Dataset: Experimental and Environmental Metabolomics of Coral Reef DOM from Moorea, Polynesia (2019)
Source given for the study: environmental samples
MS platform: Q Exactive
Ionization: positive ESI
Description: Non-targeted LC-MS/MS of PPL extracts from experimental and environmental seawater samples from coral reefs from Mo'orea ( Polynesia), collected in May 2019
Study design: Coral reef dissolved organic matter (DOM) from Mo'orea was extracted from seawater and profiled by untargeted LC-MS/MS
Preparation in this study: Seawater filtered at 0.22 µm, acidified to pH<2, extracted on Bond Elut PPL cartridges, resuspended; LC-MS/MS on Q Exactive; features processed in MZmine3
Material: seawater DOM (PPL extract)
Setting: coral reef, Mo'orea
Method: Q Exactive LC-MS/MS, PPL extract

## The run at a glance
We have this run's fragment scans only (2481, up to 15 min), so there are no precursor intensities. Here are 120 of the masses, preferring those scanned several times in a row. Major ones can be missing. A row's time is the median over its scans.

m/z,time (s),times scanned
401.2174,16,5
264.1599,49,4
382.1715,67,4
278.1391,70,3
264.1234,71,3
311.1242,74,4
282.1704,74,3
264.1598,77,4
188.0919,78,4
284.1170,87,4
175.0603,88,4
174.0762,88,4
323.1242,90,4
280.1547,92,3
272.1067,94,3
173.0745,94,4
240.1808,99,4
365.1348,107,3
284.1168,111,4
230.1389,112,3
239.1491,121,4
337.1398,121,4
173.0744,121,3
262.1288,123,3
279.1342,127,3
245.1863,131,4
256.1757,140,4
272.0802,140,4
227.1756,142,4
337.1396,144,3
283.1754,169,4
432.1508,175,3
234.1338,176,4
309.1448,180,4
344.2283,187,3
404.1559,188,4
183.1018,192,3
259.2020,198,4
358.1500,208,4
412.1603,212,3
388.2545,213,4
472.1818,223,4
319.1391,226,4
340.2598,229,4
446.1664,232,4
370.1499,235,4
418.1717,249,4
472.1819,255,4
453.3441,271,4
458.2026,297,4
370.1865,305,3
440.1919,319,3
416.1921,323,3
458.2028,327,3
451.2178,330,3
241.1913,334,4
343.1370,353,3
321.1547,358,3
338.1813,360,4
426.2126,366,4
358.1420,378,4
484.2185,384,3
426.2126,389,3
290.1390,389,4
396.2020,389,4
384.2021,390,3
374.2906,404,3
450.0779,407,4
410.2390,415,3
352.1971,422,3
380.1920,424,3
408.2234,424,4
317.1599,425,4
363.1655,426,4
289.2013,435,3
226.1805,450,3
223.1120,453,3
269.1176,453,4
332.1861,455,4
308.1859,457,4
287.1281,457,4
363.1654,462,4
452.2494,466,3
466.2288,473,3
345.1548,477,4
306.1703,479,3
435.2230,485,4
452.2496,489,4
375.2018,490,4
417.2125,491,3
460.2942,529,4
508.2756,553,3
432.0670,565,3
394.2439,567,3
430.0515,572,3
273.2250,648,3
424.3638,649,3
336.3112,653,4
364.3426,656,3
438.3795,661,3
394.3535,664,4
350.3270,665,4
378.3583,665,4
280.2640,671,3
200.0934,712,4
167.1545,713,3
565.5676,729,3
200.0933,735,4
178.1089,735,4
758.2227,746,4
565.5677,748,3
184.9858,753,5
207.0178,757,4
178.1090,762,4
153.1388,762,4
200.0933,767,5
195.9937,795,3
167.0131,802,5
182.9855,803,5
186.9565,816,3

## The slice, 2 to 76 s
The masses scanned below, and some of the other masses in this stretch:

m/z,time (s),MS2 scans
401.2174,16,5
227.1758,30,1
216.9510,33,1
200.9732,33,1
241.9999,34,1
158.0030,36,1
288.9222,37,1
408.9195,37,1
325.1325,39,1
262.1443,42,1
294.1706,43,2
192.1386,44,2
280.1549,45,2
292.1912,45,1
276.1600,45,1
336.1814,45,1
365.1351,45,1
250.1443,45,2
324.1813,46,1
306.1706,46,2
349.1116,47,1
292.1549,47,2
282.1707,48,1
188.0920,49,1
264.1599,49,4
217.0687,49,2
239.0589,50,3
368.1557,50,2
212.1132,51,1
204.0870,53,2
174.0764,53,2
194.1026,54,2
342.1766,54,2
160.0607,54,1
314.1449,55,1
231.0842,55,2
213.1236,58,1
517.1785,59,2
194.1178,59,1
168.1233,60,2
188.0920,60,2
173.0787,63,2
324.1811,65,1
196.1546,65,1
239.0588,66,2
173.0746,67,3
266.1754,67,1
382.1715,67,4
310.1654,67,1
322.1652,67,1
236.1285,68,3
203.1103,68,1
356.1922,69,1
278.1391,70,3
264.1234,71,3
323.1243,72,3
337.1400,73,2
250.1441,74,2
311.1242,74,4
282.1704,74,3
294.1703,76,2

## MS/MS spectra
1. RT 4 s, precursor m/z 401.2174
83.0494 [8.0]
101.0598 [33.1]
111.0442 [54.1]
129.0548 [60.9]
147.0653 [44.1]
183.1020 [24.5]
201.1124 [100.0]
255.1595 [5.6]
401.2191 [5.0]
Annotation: Ion formula C20H33O8+; adduct and structure open. Estimated probability 1.00. Likely class: Carboxylic acids and derivatives.
Peaks:
- 401.2191 C20H33O8+ precursor
- 255.1595 C14H23O4+
- 201.1124 C10H17O4+
- 183.1020 C10H15O3+
- 147.0653 C6H11O4+
- 129.0548 C6H9O3+
- 111.0442 C6H7O2+
- 101.0598 C5H9O2+
- 83.0494 C5H7O+

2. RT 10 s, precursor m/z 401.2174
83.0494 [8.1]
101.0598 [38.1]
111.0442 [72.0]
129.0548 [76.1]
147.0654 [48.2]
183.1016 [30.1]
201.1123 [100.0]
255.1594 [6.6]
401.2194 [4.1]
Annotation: Ion formula C20H33O8+; adduct and structure open. Estimated probability 1.00.
Peaks:
- 401.2194 C20H33O8+ precursor
- 255.1594 C14H23O4+
- 201.1123 C10H17O4+
- 183.1016 C10H15O3+
- 147.0654 C6H11O4+
- 129.0548 C6H9O3+
- 111.0442 C6H7O2+
- 101.0598 C5H9O2+
- 83.0494 C5H7O+

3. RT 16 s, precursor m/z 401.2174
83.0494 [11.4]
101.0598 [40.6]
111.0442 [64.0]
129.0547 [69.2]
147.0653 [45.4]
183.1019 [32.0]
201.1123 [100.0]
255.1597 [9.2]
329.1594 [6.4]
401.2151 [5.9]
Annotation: Ion formula C20H33O8+; adduct and structure open. Estimated probability 1.00.
Peaks:
- 401.2151 C20H33O8+ precursor
- 329.1594 C16H25O7+
- 255.1597 C14H23O4+
- 201.1123 C10H17O4+
- 183.1019 C10H15O3+
- 147.0653 C6H11O4+
- 129.0547 C6H9O3+
- 111.0442 C6H7O2+
- 101.0598 C5H9O2+
- 83.0494 C5H7O+

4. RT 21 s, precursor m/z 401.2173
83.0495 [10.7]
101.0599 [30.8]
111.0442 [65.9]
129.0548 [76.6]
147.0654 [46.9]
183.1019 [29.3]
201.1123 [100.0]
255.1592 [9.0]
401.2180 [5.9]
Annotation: Ion formula C20H33O8+; adduct and structure open. Estimated probability 1.00. Likely class: Carboxylic acids and derivatives.
Peaks:
- 401.2180 C20H33O8+ precursor
- 255.1592 C14H23O4+
- 201.1123 C10H17O4+
- 183.1019 C10H15O3+
- 147.0654 C6H11O4+
- 129.0548 C6H9O3+
- 111.0442 C6H7O2+
- 101.0599 C5H9O2+
- 83.0495 C5H7O+

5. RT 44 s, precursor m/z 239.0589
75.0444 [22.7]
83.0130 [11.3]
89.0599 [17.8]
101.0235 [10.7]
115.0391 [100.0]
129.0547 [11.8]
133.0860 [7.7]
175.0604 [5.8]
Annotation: Tentative composition C8H15O6S+. Estimated probability 0.69.
Peaks:
- 175.0604 C7H11O5+
- 133.0860 C6H13O3+
- 129.0547 C6H9O3+
- 115.0391 C5H7O3+
- 101.0235 C4H5O3+
- 89.0599 C4H9O2+
- 83.0130 C4H3O2+
- 75.0444 C3H7O2+

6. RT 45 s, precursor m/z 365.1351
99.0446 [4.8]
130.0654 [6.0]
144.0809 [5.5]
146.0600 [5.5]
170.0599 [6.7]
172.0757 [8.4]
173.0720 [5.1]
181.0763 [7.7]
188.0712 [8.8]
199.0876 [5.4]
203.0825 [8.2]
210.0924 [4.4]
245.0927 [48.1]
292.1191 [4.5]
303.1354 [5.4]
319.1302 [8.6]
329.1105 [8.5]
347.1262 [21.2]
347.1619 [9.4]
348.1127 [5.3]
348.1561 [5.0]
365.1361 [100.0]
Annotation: Ion C17H21N2O7+, likely [M+H]+ of C17H20N2O7; structure open. Estimated probability 0.80.
Peaks:
- 365.1361 C17H21N2O7+ precursor
- 319.1302 C16H19N2O5+
- 303.1354 C16H19N2O4+
- 292.1191 C15H18NO5+
- 245.0927 C13H13N2O3+
- 210.0924 C14H12NO+
- 203.0825 C11H11N2O2+
- 199.0876 C12H11N2O+
- 188.0712 C11H10NO2+
- 181.0763 C12H9N2+
- 173.0720 C10H9N2O+
- 172.0757 C11H10NO+
- 170.0599 C11H8NO+
- 146.0600 C9H8NO+
- 144.0809 C10H10N+
- 130.0654 C9H8N+
- 99.0446 C5H7O2+

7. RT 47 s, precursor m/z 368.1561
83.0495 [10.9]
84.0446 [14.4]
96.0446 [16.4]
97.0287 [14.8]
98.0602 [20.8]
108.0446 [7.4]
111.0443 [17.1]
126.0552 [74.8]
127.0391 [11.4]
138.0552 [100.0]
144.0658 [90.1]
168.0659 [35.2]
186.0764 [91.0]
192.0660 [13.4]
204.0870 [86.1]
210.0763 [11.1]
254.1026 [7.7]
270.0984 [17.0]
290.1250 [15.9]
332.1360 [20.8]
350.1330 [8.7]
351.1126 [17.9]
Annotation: Ion C14H26NO10+, likely [M+H]+ of C14H25NO10; structure open. Estimated probability 0.97.
Peaks:
- 270.0984 C12H16NO6+
- 254.1026 C12H16NO5+
- 204.0870 C8H14NO5+
- 192.0660 C10H10NO3+
- 186.0764 C8H12NO4+
- 168.0659 C8H10NO3+
- 144.0658 C6H10NO3+
- 138.0552 C7H8NO2+
- 127.0391 C6H7O3+
- 126.0552 C6H8NO2+
- 111.0443 C6H7O2+
- 108.0446 C6H6NO+
- 98.0602 C5H8NO+
- 97.0287 C5H5O2+
- 96.0446 C5H6NO+
- 84.0446 C4H6NO+
- 83.0495 C5H7O+

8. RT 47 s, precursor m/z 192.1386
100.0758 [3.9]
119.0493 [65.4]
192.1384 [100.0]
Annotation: Ion formula C12H18NO+; adduct and structure open. Estimated probability 1.00. Likely class: Benzene and substituted derivatives.
Peaks:
- 192.1384 C12H18NO+ precursor
- 119.0493 C8H7O+
- 100.0758 C5H10NO+

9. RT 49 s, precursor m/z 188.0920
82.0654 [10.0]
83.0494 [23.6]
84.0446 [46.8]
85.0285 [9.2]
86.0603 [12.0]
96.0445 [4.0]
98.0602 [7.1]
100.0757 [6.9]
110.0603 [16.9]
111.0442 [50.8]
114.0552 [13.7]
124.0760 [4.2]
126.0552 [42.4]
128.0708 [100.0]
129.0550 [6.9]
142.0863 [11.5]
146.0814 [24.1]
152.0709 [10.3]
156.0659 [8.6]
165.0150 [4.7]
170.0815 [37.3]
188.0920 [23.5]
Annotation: Ion formula C8H14NO4+; adduct and structure open. Estimated probability 1.00. Likely class: Organooxygen compounds.
Peaks:
- 188.0920 C8H14NO4+ precursor
- 170.0815 C8H12NO3+
- 156.0659 C7H10NO3+
- 152.0709 C8H10NO2+
- 146.0814 C6H12NO3+
- 142.0863 C7H12NO2+
- 129.0550 C6H9O3+
- 128.0708 C6H10NO2+
- 126.0552 C6H8NO2+
- 124.0760 C7H10NO+
- 114.0552 C5H8NO2+
- 111.0442 C6H7O2+
- 110.0603 C6H8NO+
- 100.0757 C5H10NO+
- 98.0602 C5H8NO+
- 96.0445 C5H6NO+
- 86.0603 C4H8NO+
- 85.0285 C4H5O2+
- 84.0446 C4H6NO+
- 83.0494 C5H7O+
- 82.0654 C5H8N+

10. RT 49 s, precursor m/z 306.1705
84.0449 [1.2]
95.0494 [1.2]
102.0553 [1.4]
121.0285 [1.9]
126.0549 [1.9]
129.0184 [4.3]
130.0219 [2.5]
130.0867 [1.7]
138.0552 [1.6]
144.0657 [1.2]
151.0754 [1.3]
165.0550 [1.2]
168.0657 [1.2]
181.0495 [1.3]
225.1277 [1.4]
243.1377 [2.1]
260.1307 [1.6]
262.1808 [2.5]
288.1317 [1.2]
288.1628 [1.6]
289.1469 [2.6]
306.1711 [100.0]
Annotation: Ion formula C17H24NO4+; adduct and structure open. Estimated probability 0.95.
Peaks:
- 306.1711 C17H24NO4+ precursor
- 262.1808 C16H24NO2+
- 243.1377 C16H19O2+
- 225.1277 C16H17O+
- 181.0495 C9H9O4+
- 168.0657 C8H10NO3+
- 165.0550 C9H9O3+
- 151.0754 C9H11O2+
- 144.0657 C6H10NO3+
- 138.0552 C7H8NO2+
- 130.0867 C6H12NO2+
- 129.0184 C5H5O4+
- 126.0549 C6H8NO2+
- 121.0285 C7H5O2+
- 102.0553 C4H8NO2+
- 95.0494 C6H7O+
- 84.0449 C4H6NO+

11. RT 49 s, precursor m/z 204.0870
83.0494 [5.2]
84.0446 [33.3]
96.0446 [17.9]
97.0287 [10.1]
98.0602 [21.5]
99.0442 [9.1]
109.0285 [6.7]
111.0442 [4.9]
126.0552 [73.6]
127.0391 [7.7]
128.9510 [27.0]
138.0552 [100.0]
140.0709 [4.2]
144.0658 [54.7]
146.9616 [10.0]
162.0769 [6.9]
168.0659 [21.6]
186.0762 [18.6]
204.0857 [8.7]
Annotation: Ion formula C8H14NO5+; adduct and structure open. Estimated probability 1.00.
Peaks:
- 204.0857 C8H14NO5+ precursor
- 186.0762 C8H12NO4+
- 168.0659 C8H10NO3+
- 162.0769 C6H12NO4+
- 144.0658 C6H10NO3+
- 140.0709 C7H10NO2+
- 138.0552 C7H8NO2+
- 127.0391 C6H7O3+
- 126.0552 C6H8NO2+
- 111.0442 C6H7O2+
- 109.0285 C6H5O2+
- 99.0442 C5H7O2+
- 98.0602 C5H8NO+
- 97.0287 C5H5O2+
- 96.0446 C5H6NO+
- 84.0446 C4H6NO+
- 83.0494 C5H7O+

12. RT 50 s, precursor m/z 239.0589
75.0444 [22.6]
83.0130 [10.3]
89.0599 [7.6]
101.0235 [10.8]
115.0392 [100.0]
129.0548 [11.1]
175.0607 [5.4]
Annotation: Tentative composition C8H15O6S+. Estimated probability 0.69.
Peaks:
- 175.0607 C7H11O5+
- 129.0548 C6H9O3+
- 115.0392 C5H7O3+
- 101.0235 C4H5O3+
- 89.0599 C4H9O2+
- 83.0130 C4H3O2+
- 75.0444 C3H7O2+

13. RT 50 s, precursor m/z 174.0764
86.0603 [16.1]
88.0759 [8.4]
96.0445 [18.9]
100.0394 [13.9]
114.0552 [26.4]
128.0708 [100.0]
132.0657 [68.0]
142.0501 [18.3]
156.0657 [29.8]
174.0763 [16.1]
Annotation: Ion C7H12NO4+, likely [M+H]+ of C7H11NO4; structure open. Estimated probability 1.00. Likely class: Carboxylic acids and derivatives.
Peaks:
- 174.0763 C7H12NO4+ precursor
- 156.0657 C7H10NO3+
- 142.0501 C6H8NO3+
- 132.0657 C5H10NO3+
- 128.0708 C6H10NO2+
- 114.0552 C5H8NO2+
- 100.0394 C4H6NO2+
- 96.0445 C5H6NO+
- 88.0759 C4H10NO+
- 86.0603 C4H8NO+

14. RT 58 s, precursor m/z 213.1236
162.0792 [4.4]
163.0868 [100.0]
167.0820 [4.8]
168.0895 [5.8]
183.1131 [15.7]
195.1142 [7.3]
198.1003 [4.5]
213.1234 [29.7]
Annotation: Ion formula C10H17N2O3+; adduct and structure open. Estimated probability 0.98.
Peaks:
- 213.1234 C10H17N2O3+ precursor
- 183.1131 C9H15N2O2+
- 167.0820 C8H11N2O2+
- 163.0868 C9H11N2O+

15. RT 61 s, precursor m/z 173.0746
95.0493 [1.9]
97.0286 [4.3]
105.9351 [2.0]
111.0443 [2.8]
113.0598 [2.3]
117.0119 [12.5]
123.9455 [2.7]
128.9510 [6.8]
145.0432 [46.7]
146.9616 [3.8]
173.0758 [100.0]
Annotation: Ion C7H13N2OS+, likely [M+H]+ of C7H12N2OS; structure open. A better scan would help confirm this. Estimated probability 0.89.
Peaks:
- 173.0758 C7H13N2OS+ precursor
- 145.0432 C5H9N2OS+
- 117.0119 C3H5N2OS+
- 95.0493 C6H7O+

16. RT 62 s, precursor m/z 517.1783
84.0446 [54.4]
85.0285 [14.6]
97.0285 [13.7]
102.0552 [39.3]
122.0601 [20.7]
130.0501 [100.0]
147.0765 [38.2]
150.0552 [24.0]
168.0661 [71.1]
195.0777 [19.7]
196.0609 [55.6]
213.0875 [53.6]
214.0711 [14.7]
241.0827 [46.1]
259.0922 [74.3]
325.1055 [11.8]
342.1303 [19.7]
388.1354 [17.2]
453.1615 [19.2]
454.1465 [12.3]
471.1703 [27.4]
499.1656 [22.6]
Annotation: Tentative composition C20H29N4O12+. Estimated probability 0.80. Likely class: Carboxylic acids and derivatives.
Peaks:
- 454.1465 C19H24N3O10+
- 453.1615 C19H25N4O9+
- 388.1354 C15H22N3O9+
- 342.1303 C14H20N3O7+
- 325.1055 C17H15N3O4+•
- 259.0922 C10H15N2O6+
- 241.0827 C10H13N2O5+
- 214.0711 C9H12NO5+
- 213.0875 C9H13N2O4+
- 196.0609 C9H10NO4+
- 168.0661 C8H10NO3+
- 150.0552 C8H8NO2+
- 147.0765 C5H11N2O3+
- 130.0501 C5H8NO3+
- 122.0601 C7H8NO+
- 102.0552 C4H8NO2+
- 97.0285 C5H5O2+
- 85.0285 C4H5O2+
- 84.0446 C4H6NO+

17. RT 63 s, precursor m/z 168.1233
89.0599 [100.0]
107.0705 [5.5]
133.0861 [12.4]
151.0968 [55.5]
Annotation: Likely Triethylene glycol, OCCOCCOCCO (C6H14O4, [M+NH4]+). Estimated probability 0.81. Likely class: Organooxygen compounds.
Peaks:
- 151.0968 C6H15O4+
- 133.0861 C6H13O3+
- 107.0705 C4H11O3+ (*OCCOCCO)
- 89.0599 C4H9O2+ (*CCOCCO)
Candidates for C6H14O4 [M+NH4]+, with the chance of each:
- Triethylene glycol, OCCOCCOCCO: 0.81
- none of these: 0.19

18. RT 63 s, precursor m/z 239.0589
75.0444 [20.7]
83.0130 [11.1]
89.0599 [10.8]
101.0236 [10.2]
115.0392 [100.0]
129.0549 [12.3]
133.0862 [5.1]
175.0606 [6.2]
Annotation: Tentative composition C8H15O6S+. Estimated probability 0.69.
Peaks:
- 175.0606 C7H11O5+
- 133.0862 C6H13O3+
- 129.0549 C6H9O3+
- 115.0392 C5H7O3+
- 101.0236 C4H5O3+
- 89.0599 C4H9O2+
- 83.0130 C4H3O2+
- 75.0444 C3H7O2+

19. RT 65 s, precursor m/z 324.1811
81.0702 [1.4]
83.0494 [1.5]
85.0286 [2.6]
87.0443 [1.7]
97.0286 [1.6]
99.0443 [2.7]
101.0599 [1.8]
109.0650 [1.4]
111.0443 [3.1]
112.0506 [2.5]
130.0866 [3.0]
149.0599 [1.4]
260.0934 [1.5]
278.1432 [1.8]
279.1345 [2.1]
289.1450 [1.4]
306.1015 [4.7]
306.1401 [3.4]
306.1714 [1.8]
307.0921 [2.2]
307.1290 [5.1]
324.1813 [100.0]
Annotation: Tentative composition C17H26NO5+. Estimated probability 0.59.
Peaks:
- 324.1813 C17H26NO5+ precursor
- 306.1714 C17H24NO4+
- 149.0599 C9H9O2+
- 130.0866 C6H12NO2+
- 111.0443 C6H7O2+
- 109.0650 C7H9O+
- 101.0599 C5H9O2+
- 99.0443 C5H7O2+
- 97.0286 C5H5O2+
- 87.0443 C4H7O2+
- 85.0286 C4H5O2+
- 83.0494 C5H7O+
- 81.0702 C6H9+
Candidates for C17H25NO5 [M+H]+, with the chance of each:
- Alloxydim, C=CCON=C(CCC)C1=C(O)C(C(=O)OC)C(C)(C)CC1=O: 0.15
- none of these: 0.85

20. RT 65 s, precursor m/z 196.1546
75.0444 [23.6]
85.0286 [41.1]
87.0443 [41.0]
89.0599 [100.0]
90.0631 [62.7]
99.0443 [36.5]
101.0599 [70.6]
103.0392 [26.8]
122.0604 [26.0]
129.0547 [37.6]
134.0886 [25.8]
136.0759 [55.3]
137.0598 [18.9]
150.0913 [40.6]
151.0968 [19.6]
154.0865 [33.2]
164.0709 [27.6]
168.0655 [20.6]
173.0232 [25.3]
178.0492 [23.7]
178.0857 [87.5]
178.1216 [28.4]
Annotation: Tentative composition C8H22NO4+.

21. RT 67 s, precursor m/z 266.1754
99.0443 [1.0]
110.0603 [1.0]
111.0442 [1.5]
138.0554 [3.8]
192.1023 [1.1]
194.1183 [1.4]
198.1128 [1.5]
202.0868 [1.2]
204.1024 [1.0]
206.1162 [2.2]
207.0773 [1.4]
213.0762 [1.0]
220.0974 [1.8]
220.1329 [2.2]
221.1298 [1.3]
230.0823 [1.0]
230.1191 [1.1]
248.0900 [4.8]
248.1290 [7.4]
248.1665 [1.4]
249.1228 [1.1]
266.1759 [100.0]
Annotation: Ion formula C15H24NO3+; adduct and structure open. A better scan would help confirm this.

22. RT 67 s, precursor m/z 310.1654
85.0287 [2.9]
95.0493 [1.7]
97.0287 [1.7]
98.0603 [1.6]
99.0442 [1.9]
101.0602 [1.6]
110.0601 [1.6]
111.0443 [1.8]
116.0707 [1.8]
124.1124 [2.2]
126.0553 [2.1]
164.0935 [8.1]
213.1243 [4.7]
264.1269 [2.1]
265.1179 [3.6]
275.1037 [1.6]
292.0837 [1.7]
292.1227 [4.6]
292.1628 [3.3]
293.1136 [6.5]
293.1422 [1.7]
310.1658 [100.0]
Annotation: Ion formula C16H24NO5+; adduct and structure open. Another ion of the same compound would help confirm this.

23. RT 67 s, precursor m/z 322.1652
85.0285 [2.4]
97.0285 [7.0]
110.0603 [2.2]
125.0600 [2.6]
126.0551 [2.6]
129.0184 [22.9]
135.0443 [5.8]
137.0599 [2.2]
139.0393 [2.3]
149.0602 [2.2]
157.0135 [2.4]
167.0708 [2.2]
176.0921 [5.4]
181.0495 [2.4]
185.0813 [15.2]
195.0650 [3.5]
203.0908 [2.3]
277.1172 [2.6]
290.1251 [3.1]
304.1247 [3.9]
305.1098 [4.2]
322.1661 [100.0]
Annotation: Tentative composition C17H24NO5+. Estimated probability 0.84.
Peaks:
- 322.1661 C17H24NO5+ precursor
- 203.0908 C9H15O5+
- 195.0650 C10H11O4+
- 185.0813 C9H13O4+
- 181.0495 C9H9O4+
- 176.0921 C7H14NO4+
- 167.0708 C9H11O3+
- 157.0135 C6H5O5+
- 149.0602 C9H9O2+
- 139.0393 C7H7O3+
- 137.0599 C8H9O2+
- 135.0443 C8H7O2+
- 129.0184 C5H5O4+
- 126.0551 C6H8NO2+
- 125.0600 C7H9O2+
- 110.0603 C6H8NO+
- 97.0285 C5H5O2+
- 85.0285 C4H5O2+

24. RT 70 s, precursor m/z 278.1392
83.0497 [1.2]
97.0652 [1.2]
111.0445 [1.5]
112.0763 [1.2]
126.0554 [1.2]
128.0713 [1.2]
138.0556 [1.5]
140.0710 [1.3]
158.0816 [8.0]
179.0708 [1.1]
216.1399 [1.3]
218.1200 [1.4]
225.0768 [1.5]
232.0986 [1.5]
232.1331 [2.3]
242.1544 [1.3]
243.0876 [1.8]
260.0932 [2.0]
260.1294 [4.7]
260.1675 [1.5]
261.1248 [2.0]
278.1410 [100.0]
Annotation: Neutral losses: H2O to 260.1294, CH2O2 to 232.1331. Candidate ion formulas, none certain: C15H20NO4+, score 0.94. If right, neutral C15H19NO4, [M+H]+. Assuming C15H20NO4+: assigned ions: 260.1294 C15H18NO3+, 232.1331 C14H18NO2+, 179.0708 C10H11O3+, 158.0816 C7H12NO3+, 140.0710 C7H10NO2+, 138.0556 C7H8NO2+, 128.0713 C6H10NO2+, 126.0554 C6H8NO2+, 112.0763 C6H10NO+, 111.0445 C6H7O2+, 97.0652 C6H9O+, 83.0497 C5H7O+.

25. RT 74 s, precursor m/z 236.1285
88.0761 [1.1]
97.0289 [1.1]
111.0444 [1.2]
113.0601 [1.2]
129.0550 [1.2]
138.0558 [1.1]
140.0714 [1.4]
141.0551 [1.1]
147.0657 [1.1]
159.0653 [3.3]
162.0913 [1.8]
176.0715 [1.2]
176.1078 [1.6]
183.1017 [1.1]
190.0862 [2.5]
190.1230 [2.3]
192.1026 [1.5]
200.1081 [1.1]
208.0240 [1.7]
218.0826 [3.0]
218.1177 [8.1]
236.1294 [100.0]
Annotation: Ion C13H18NO3+, likely [M+H]+ of C13H17NO3; structure open. Estimated probability 0.87.
Peaks:
- 236.1294 C13H18NO3+ precursor
- 218.1177 C13H16NO2+
- 200.1081 C13H14NO+
- 192.1026 C11H14NO2+
- 190.1230 C12H16NO+
- 190.0862 C11H12NO2+
- 183.1017 C10H15O3+
- 176.1078 C11H14NO+
- 176.0715 C10H10NO2+
- 162.0913 C10H12NO+
- 141.0551 C7H9O3+
- 140.0714 C7H10NO2+
- 138.0558 C7H8NO2+
- 129.0550 C6H9O3+
- 113.0601 C6H9O2+
- 111.0444 C6H7O2+
- 97.0289 C5H5O2+
- 88.0761 C4H10NO+

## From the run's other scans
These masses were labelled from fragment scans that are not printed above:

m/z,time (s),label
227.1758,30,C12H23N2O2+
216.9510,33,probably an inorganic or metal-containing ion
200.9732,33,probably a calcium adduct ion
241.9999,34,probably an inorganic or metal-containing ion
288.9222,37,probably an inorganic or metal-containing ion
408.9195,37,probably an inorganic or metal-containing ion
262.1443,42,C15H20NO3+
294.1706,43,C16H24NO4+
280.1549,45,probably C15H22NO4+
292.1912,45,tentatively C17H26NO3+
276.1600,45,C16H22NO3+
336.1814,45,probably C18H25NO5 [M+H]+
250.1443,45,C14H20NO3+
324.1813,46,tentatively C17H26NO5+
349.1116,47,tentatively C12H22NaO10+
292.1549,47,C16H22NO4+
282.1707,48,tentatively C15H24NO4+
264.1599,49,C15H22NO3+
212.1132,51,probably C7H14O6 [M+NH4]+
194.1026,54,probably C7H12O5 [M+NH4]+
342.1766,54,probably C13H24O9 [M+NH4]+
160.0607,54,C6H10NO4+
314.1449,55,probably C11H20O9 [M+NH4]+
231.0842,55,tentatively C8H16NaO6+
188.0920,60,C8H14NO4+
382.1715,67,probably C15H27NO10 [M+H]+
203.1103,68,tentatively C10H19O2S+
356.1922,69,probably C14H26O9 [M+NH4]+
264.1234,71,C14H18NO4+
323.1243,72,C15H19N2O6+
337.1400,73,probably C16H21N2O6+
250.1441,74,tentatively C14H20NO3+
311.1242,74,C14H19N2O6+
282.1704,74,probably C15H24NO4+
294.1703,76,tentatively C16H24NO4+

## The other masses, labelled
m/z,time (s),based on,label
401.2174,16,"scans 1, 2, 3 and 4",C20H33O8+
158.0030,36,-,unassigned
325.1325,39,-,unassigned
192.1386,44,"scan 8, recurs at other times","C12H18NO+ (perhaps background, or a peak's tail)"
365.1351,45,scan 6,probably C17H20N2O7 [M+H]+
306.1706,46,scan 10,C17H24NO4+
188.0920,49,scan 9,C8H14NO4+
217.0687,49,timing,probably [M+Na]+ of the molecule that gives 212.1132 (C7H14O6)
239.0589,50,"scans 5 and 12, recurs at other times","tentatively C8H15O6S+ (perhaps background, or a peak's tail)"
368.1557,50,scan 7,probably C14H25NO10 [M+H]+
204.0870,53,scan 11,C8H14NO5+
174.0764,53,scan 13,probably C7H11NO4 [M+H]+
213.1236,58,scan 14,C10H17N2O3+
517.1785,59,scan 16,tentatively C20H29N4O12+
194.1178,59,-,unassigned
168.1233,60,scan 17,"likely Triethylene glycol, C6H14O4 [M+NH4]+, usually a lab contaminant"
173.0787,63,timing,"probably [M+Na]+ of the molecule that gives 168.1233 (likely Triethylene glycol), usually a lab contaminant"
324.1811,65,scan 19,tentatively C17H26NO5+
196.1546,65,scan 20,tentatively C8H22NO4+
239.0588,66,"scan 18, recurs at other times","tentatively C8H15O6S+ (perhaps background, or a peak's tail)"
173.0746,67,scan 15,probably C7H12N2OS [M+H]+
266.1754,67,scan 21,probably C15H24NO3+
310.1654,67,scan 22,probably C16H24NO5+
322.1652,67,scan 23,tentatively C17H24NO5+
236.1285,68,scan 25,probably C13H17NO3 [M+H]+
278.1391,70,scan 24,unassigned

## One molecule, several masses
- At 51 s, 2 masses probably come from one molecule, C7H14O6: 212.1132 [M+NH4]+ and 217.0687 [M+Na]+.
- At 60 s, 2 masses probably come from one molecule, likely Triethylene glycol (C6H14O4), usually a lab contaminant: 168.1233 [M+NH4]+ and 173.0787 [M+Na]+.